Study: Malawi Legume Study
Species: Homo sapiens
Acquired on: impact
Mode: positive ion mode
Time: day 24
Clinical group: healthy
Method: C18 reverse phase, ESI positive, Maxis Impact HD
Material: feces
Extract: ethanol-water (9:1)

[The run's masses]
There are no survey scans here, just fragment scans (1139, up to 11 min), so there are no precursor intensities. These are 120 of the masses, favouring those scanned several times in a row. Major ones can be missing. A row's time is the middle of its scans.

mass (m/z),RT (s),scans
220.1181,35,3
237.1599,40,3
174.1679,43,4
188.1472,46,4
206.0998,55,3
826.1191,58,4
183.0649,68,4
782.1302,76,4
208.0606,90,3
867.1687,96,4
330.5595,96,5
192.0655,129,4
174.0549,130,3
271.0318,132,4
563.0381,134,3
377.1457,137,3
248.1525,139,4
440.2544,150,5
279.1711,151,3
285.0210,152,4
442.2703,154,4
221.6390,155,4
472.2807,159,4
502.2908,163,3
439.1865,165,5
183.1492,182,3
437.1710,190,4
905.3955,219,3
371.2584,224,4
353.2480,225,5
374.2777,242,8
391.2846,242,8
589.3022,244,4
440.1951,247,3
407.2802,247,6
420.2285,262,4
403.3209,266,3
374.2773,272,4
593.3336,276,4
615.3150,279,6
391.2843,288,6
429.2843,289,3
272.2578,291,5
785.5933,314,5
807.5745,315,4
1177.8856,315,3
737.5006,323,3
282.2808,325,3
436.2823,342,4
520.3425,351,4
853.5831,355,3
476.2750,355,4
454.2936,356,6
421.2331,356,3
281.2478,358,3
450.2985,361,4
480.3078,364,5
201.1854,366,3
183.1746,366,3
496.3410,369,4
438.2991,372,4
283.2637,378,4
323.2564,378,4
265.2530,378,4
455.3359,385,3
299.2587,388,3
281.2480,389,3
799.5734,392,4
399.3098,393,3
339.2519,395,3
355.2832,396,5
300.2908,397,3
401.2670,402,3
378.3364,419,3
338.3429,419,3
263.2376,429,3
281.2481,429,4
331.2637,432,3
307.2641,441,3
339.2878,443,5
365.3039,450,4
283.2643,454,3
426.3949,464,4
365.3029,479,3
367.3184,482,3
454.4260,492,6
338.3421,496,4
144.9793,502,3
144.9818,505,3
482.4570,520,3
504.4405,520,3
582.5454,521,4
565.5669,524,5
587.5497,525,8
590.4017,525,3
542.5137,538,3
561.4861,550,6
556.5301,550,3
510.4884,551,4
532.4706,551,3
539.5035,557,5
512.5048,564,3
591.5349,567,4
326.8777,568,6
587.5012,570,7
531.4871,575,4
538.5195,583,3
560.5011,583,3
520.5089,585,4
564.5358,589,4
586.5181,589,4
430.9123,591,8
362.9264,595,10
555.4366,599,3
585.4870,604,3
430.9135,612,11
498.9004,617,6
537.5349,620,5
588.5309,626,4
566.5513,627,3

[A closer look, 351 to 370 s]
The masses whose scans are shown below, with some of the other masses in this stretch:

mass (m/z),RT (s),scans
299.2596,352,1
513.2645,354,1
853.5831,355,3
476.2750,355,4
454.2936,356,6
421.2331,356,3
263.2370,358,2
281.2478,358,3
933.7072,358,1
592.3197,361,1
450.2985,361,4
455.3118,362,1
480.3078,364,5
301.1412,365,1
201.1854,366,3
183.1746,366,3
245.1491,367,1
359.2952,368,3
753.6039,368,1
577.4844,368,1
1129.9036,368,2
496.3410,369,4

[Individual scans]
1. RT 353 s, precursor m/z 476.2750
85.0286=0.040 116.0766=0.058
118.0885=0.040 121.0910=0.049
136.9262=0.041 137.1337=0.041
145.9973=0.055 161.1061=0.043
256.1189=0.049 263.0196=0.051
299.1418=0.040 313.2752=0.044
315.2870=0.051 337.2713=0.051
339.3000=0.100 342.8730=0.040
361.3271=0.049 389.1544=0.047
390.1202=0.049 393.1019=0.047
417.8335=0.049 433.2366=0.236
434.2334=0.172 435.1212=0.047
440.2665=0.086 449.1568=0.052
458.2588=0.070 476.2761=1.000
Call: Fragments: 337.2713 C19H38NaO3+, 313.2752 C19H37O3+, 145.9973 C2H6NNaO3P+, 85.0286 C4H5O2+. Best ion formula, uncertain: C21H44NNaO7P+.

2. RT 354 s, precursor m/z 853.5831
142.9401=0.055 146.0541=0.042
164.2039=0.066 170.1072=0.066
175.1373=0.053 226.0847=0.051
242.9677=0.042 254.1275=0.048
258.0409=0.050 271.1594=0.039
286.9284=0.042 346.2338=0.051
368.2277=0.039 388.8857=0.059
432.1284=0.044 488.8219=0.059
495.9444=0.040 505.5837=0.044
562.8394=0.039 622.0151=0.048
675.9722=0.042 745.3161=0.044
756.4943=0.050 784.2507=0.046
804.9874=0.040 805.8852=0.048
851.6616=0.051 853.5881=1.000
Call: Best ion formula, uncertain: C42H86NaO15+. Another ion of the same compound would help confirm this.

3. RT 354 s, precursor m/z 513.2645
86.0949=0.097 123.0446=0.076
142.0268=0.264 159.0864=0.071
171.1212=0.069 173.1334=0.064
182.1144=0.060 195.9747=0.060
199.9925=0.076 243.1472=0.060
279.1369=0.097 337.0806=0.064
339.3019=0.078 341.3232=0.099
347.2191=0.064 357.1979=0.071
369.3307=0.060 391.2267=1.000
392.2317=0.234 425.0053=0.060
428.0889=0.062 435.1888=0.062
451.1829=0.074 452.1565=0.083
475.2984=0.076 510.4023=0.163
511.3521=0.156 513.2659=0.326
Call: Low-mass fragments fit 123.0446 C7H7O2+.

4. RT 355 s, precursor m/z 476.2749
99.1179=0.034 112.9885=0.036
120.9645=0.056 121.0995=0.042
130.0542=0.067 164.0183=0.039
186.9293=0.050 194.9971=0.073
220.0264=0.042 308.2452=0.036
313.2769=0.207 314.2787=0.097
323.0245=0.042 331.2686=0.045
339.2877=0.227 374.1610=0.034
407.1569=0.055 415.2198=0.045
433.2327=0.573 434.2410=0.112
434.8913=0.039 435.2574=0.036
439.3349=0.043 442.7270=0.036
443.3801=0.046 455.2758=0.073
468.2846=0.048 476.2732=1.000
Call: Fragment formulas: 433.2327 C19H39NaO7P+, 339.2877 C19H40NaO3+. Likely the lipid LPE 16:0 (C21H44NO7P, [M+Na]+). Estimated probability 0.74.

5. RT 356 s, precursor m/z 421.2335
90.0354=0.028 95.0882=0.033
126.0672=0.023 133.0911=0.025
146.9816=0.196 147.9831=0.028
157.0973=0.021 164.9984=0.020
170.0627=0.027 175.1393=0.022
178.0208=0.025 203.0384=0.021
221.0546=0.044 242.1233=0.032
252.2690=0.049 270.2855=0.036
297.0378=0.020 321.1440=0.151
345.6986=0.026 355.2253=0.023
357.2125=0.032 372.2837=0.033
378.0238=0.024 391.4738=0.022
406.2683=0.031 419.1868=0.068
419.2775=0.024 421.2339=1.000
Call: Fragment formulas: 321.1440 C12H27NaO6P+, 221.0546 C6H15NaO5P+, 146.9816 C2H5NaO4P+. Tentatively Tri(butoxyethyl)phosphate, CCCCOCCOP(=O)(OCCOCCCC)OCCOCCCC (C18H39O7P, [M+Na]+).

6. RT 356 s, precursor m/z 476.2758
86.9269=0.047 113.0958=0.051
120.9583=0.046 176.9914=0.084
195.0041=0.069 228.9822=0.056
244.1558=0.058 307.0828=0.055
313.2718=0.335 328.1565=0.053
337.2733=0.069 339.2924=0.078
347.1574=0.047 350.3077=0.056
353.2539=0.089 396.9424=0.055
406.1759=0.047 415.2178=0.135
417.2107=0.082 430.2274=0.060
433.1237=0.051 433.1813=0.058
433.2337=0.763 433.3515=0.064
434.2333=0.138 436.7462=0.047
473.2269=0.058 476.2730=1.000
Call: Assigned ions: 433.2337 C19H39NaO7P+, 176.9914 C3H7NaO5P+, 113.0958 C7H13O+. Tentatively the lipid LPE 16:0 (C21H44NO7P, [M+Na]+).

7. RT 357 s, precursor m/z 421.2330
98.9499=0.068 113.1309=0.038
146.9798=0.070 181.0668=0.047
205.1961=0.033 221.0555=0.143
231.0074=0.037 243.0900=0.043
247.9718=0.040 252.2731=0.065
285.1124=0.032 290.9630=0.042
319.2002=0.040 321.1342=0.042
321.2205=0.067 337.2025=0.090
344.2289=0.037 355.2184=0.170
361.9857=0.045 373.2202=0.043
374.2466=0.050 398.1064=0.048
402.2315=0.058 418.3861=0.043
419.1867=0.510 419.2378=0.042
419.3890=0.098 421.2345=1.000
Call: Fragments: 321.2205 C16H34O4P+, 319.2002 C14H33NaO4P+, 221.0555 C6H15NaO5P+, 205.1961 C15H25+. Best ion formula, uncertain: C18H39NaO7P+.

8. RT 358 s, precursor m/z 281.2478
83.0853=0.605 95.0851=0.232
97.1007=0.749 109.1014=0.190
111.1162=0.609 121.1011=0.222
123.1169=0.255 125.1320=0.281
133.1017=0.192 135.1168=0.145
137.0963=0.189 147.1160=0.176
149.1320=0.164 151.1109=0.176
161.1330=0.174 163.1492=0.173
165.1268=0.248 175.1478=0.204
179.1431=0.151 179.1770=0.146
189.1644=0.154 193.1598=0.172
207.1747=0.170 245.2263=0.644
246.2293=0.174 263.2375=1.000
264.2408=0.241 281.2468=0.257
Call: Precursor loses H2O to 263.2375, 2 H2O to 245.2263. Assigned ions: 263.2375 C18H31O+, 245.2263 C18H29+, 97.1007 C7H13+. Likely formula C18H32O2 ([M+H]+, ion C18H33O2+). Estimated probability 0.84. Class: Fatty Acyls.

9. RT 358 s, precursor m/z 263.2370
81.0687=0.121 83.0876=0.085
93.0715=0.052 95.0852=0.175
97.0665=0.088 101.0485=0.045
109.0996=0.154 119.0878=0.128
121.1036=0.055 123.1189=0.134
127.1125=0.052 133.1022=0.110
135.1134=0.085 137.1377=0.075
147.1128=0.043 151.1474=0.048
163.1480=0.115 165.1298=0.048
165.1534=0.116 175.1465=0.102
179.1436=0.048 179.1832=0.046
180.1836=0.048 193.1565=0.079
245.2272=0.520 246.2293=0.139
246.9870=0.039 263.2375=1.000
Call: Appears at about the same time as scan 8, and the two masses fit one molecule, C18H32O2, as [M+H]+ there and [M+H-H2O]+ here. That would make the ion C18H31O+.

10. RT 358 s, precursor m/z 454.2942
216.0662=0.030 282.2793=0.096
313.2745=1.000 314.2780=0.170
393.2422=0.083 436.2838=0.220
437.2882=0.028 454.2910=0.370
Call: Comes out with scan 4, and together they fit one molecule, C21H44NO7P, as [M+Na]+ there and [M+H]+ here. Neutral losses: H2O (water) to 436.2838, C2H8NO4P (phosphoethanolamine) to 313.2745. Lipid LPE 16:0 (C21H44NO7P, [M+H]+), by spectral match.

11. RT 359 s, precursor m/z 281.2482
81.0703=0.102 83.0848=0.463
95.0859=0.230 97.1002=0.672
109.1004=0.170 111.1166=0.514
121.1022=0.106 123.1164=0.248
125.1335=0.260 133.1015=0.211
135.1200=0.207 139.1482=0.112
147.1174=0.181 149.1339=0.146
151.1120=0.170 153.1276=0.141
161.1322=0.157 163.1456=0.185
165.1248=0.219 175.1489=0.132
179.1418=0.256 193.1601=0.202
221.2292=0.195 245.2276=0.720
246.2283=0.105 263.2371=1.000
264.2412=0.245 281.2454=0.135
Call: Precursor loses H2O to 263.2371, 2 H2O to 245.2276. Assigned ions: 263.2371 C18H31O+, 245.2276 C18H29+. Likely formula C18H32O2 ([M+H]+, ion C18H33O2+). Estimated probability 0.83. Class: Fatty Acyls.

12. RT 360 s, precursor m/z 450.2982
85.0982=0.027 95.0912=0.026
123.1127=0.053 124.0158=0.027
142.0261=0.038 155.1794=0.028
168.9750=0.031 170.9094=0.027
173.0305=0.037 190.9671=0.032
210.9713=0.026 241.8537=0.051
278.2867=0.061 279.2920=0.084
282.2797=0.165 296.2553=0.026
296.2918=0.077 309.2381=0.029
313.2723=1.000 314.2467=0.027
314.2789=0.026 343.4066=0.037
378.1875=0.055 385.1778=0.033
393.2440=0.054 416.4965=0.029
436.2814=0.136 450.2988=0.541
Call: Tentatively the lipid LPE O-17:2 (C22H44NO6P, [M+H]+). This scan alone may not settle the call. Estimated probability 0.60.

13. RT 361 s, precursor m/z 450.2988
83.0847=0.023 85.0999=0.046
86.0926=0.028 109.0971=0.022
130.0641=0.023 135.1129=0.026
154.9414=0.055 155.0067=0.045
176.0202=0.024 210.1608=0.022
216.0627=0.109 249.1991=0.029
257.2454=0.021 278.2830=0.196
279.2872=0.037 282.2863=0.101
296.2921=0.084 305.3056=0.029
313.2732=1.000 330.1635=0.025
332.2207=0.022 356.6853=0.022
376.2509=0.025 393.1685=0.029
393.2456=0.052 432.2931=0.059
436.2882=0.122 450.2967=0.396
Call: Tentatively the lipid LPE O-17:2 (C22H44NO6P, [M+H]+). This scan alone may not settle the call. Estimated probability 0.60.

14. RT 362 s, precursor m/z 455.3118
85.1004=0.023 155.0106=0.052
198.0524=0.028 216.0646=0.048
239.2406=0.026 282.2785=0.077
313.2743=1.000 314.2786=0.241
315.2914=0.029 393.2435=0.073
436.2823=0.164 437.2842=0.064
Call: Tentative formulas, best first: C24H43N2O6+ 0.09.

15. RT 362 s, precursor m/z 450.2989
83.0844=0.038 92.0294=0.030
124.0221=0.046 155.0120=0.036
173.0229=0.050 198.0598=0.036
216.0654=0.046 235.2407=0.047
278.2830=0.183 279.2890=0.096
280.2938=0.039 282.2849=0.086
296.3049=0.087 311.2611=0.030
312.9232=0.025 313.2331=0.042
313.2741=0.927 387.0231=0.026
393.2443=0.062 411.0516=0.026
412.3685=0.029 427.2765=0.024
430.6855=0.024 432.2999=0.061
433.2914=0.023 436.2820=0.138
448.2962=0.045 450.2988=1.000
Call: Tentatively the lipid LPE O-17:2 (C22H44NO6P, [M+H]+). This scan alone may not settle the call. Estimated probability 0.67.

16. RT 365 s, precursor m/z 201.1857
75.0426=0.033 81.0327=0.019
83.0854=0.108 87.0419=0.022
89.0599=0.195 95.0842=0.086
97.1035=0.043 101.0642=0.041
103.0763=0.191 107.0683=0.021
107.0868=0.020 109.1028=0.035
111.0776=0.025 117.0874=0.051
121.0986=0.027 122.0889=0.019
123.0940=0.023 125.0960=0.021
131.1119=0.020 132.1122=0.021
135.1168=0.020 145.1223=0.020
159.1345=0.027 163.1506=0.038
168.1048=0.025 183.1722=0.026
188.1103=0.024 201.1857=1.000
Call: Precursor loses C4H8 to 145.1223. Ion formula C12H25O2+; adduct and structure open. This scan alone may not settle the call.

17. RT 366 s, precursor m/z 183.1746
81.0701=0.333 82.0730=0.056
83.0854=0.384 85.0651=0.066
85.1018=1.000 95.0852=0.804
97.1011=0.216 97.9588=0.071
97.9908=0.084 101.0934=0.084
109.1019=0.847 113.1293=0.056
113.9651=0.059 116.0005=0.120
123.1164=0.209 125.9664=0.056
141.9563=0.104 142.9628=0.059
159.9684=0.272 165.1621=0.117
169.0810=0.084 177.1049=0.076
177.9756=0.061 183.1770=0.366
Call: Assigned product ions: 109.1019 C8H13+, 95.0852 C7H11+, 85.1018 C6H13+. [M+H-H2O]+ of C12H24O2; a weak lead is Dodecanoic acid, CCCCCCCCCCCC(=O)O or something close to it. Estimated probability 0.61.

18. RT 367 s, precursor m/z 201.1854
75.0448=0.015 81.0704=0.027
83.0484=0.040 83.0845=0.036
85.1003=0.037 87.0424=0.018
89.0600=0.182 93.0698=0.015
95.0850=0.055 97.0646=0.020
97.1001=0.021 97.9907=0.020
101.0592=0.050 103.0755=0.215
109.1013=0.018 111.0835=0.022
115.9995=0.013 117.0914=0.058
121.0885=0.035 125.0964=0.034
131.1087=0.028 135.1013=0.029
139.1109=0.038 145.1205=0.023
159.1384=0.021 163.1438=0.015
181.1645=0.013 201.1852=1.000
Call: Appears at about the same time as scan 17, and together they fit one molecule, C12H24O2, as [M+H-H2O]+ there and [M+H]+ here. That would make the ion C12H25O2+.

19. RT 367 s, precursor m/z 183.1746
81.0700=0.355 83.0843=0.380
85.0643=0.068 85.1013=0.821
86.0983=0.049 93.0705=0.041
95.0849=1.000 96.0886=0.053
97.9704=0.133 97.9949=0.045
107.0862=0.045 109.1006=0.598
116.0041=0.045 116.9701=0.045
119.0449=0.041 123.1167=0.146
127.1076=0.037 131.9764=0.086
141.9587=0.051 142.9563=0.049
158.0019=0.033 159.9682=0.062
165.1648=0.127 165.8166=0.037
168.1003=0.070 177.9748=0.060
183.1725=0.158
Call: Precursor loses H2O to 165.1648. Likely formula C12H22O ([M+H]+, ion C12H23O+). This scan alone may not settle the call. Estimated probability 0.84.
Structure candidates for C12H22O [M+H]+, most likely first: Geosmin, CC1CCCC2(C)CCCCC12O 0.23; 2-Ethylfenchol, CCC1(O)C2(C)CCC(C2)C1(C)C 0.10; 8,8a-Dimethyl-2,3,4,4a,5,6,7,8-octahydro-1H-naphthalen-1-ol, CC1CCCC2CCCC(O)C12C 0.05; other 0.62

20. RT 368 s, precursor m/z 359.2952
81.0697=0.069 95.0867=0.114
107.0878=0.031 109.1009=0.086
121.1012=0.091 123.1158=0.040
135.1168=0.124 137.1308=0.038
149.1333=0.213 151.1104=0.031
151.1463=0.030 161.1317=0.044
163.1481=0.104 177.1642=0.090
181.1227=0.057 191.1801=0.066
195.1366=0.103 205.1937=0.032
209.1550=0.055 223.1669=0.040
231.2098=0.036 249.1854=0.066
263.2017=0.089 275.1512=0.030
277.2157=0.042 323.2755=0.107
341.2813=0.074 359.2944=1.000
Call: Fragment formulas: 163.1481 C12H19+, 149.1333 C11H17+, 135.1168 C10H15+, 121.1012 C9H13+. [M+H-H2O]+ of C24H40O3; a weak lead is Lithocholic acid, CC(CCC(=O)O)C1CCC2C3CCC4CC(O)CCC4(C)C3CCC12C or something close to it. Estimated probability 0.66. Class: Steroids and steroid derivatives.
Structure candidates for C24H40O3 [M+H-H2O]+, most likely first: CC(CCC(=O)O)C1CCC2C3CCC4(O)CCCCC4(C)C3CCC12C 0.04; Lithocholic acid, CC(CCC(=O)O)C1CCC2C3CCC4CC(O)CCC4(C)C3CCC12C 0.04; CC(CCC(=O)O)C1CCC2C3CCC4CCCC(O)C4(C)C3CCC12C 0.04; other 0.88

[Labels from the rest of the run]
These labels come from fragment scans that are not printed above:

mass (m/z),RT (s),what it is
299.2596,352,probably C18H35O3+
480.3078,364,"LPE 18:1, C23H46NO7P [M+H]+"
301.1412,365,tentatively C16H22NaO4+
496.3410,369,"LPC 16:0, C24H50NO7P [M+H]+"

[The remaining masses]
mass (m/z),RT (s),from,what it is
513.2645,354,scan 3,unassigned
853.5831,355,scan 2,tentatively C42H86NaO15+
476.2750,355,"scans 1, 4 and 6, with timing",probably [M+Na]+ of the molecule that gives 454.2936 (putatively LPE 16:0)
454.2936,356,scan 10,"putatively LPE 16:0, C21H44NO7P [M+H]+"
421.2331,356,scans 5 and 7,"tentatively Tri(butoxyethyl)phosphate, C18H39O7P [M+Na]+, usually a lab contaminant"
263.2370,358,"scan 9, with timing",probably [M+H-H2O]+ of the molecule that gives 281.2478 (C18H32O2)
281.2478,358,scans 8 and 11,probably C18H32O2 [M+H]+
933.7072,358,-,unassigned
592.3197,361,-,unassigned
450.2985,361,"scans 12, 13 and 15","tentatively LPE O-17:2, C22H44NO6P [M+H]+"
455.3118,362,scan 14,unassigned
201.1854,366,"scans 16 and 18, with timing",probably [M+H]+ of the molecule that gives 183.1746 (tentatively Dodecanoic acid or an isomer)
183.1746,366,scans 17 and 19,"tentatively Dodecanoic acid or an isomer, C12H24O2 [M+H-H2O]+"
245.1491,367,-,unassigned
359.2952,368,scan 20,"tentatively Lithocholic acid or an isomer, C24H40O3 [M+H-H2O]+"
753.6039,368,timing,probably [2M+H]+ of the molecule that gives 359.2952 (tentatively Lithocholic acid or an isomer)
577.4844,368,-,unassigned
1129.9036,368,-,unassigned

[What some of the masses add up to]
- At 356 s, 2 masses probably come from one molecule, putatively LPE 16:0 (C21H44NO7P): 454.2936 [M+H]+ and 476.2750 [M+Na]+.
- At 358 s, 2 masses probably come from one molecule, C18H32O2: 281.2478 [M+H]+ and 263.2370 [M+H-H2O]+.
- At 366 s, 2 masses probably come from one molecule, tentatively Dodecanoic acid or an isomer (C12H24O2): 183.1746 [M+H-H2O]+ and 201.1854 [M+H]+.
- At 368 s, 2 masses probably come from one molecule, tentatively Lithocholic acid or an isomer (C24H40O3): 359.2952 [M+H-H2O]+ and 753.6039 [2M+H]+.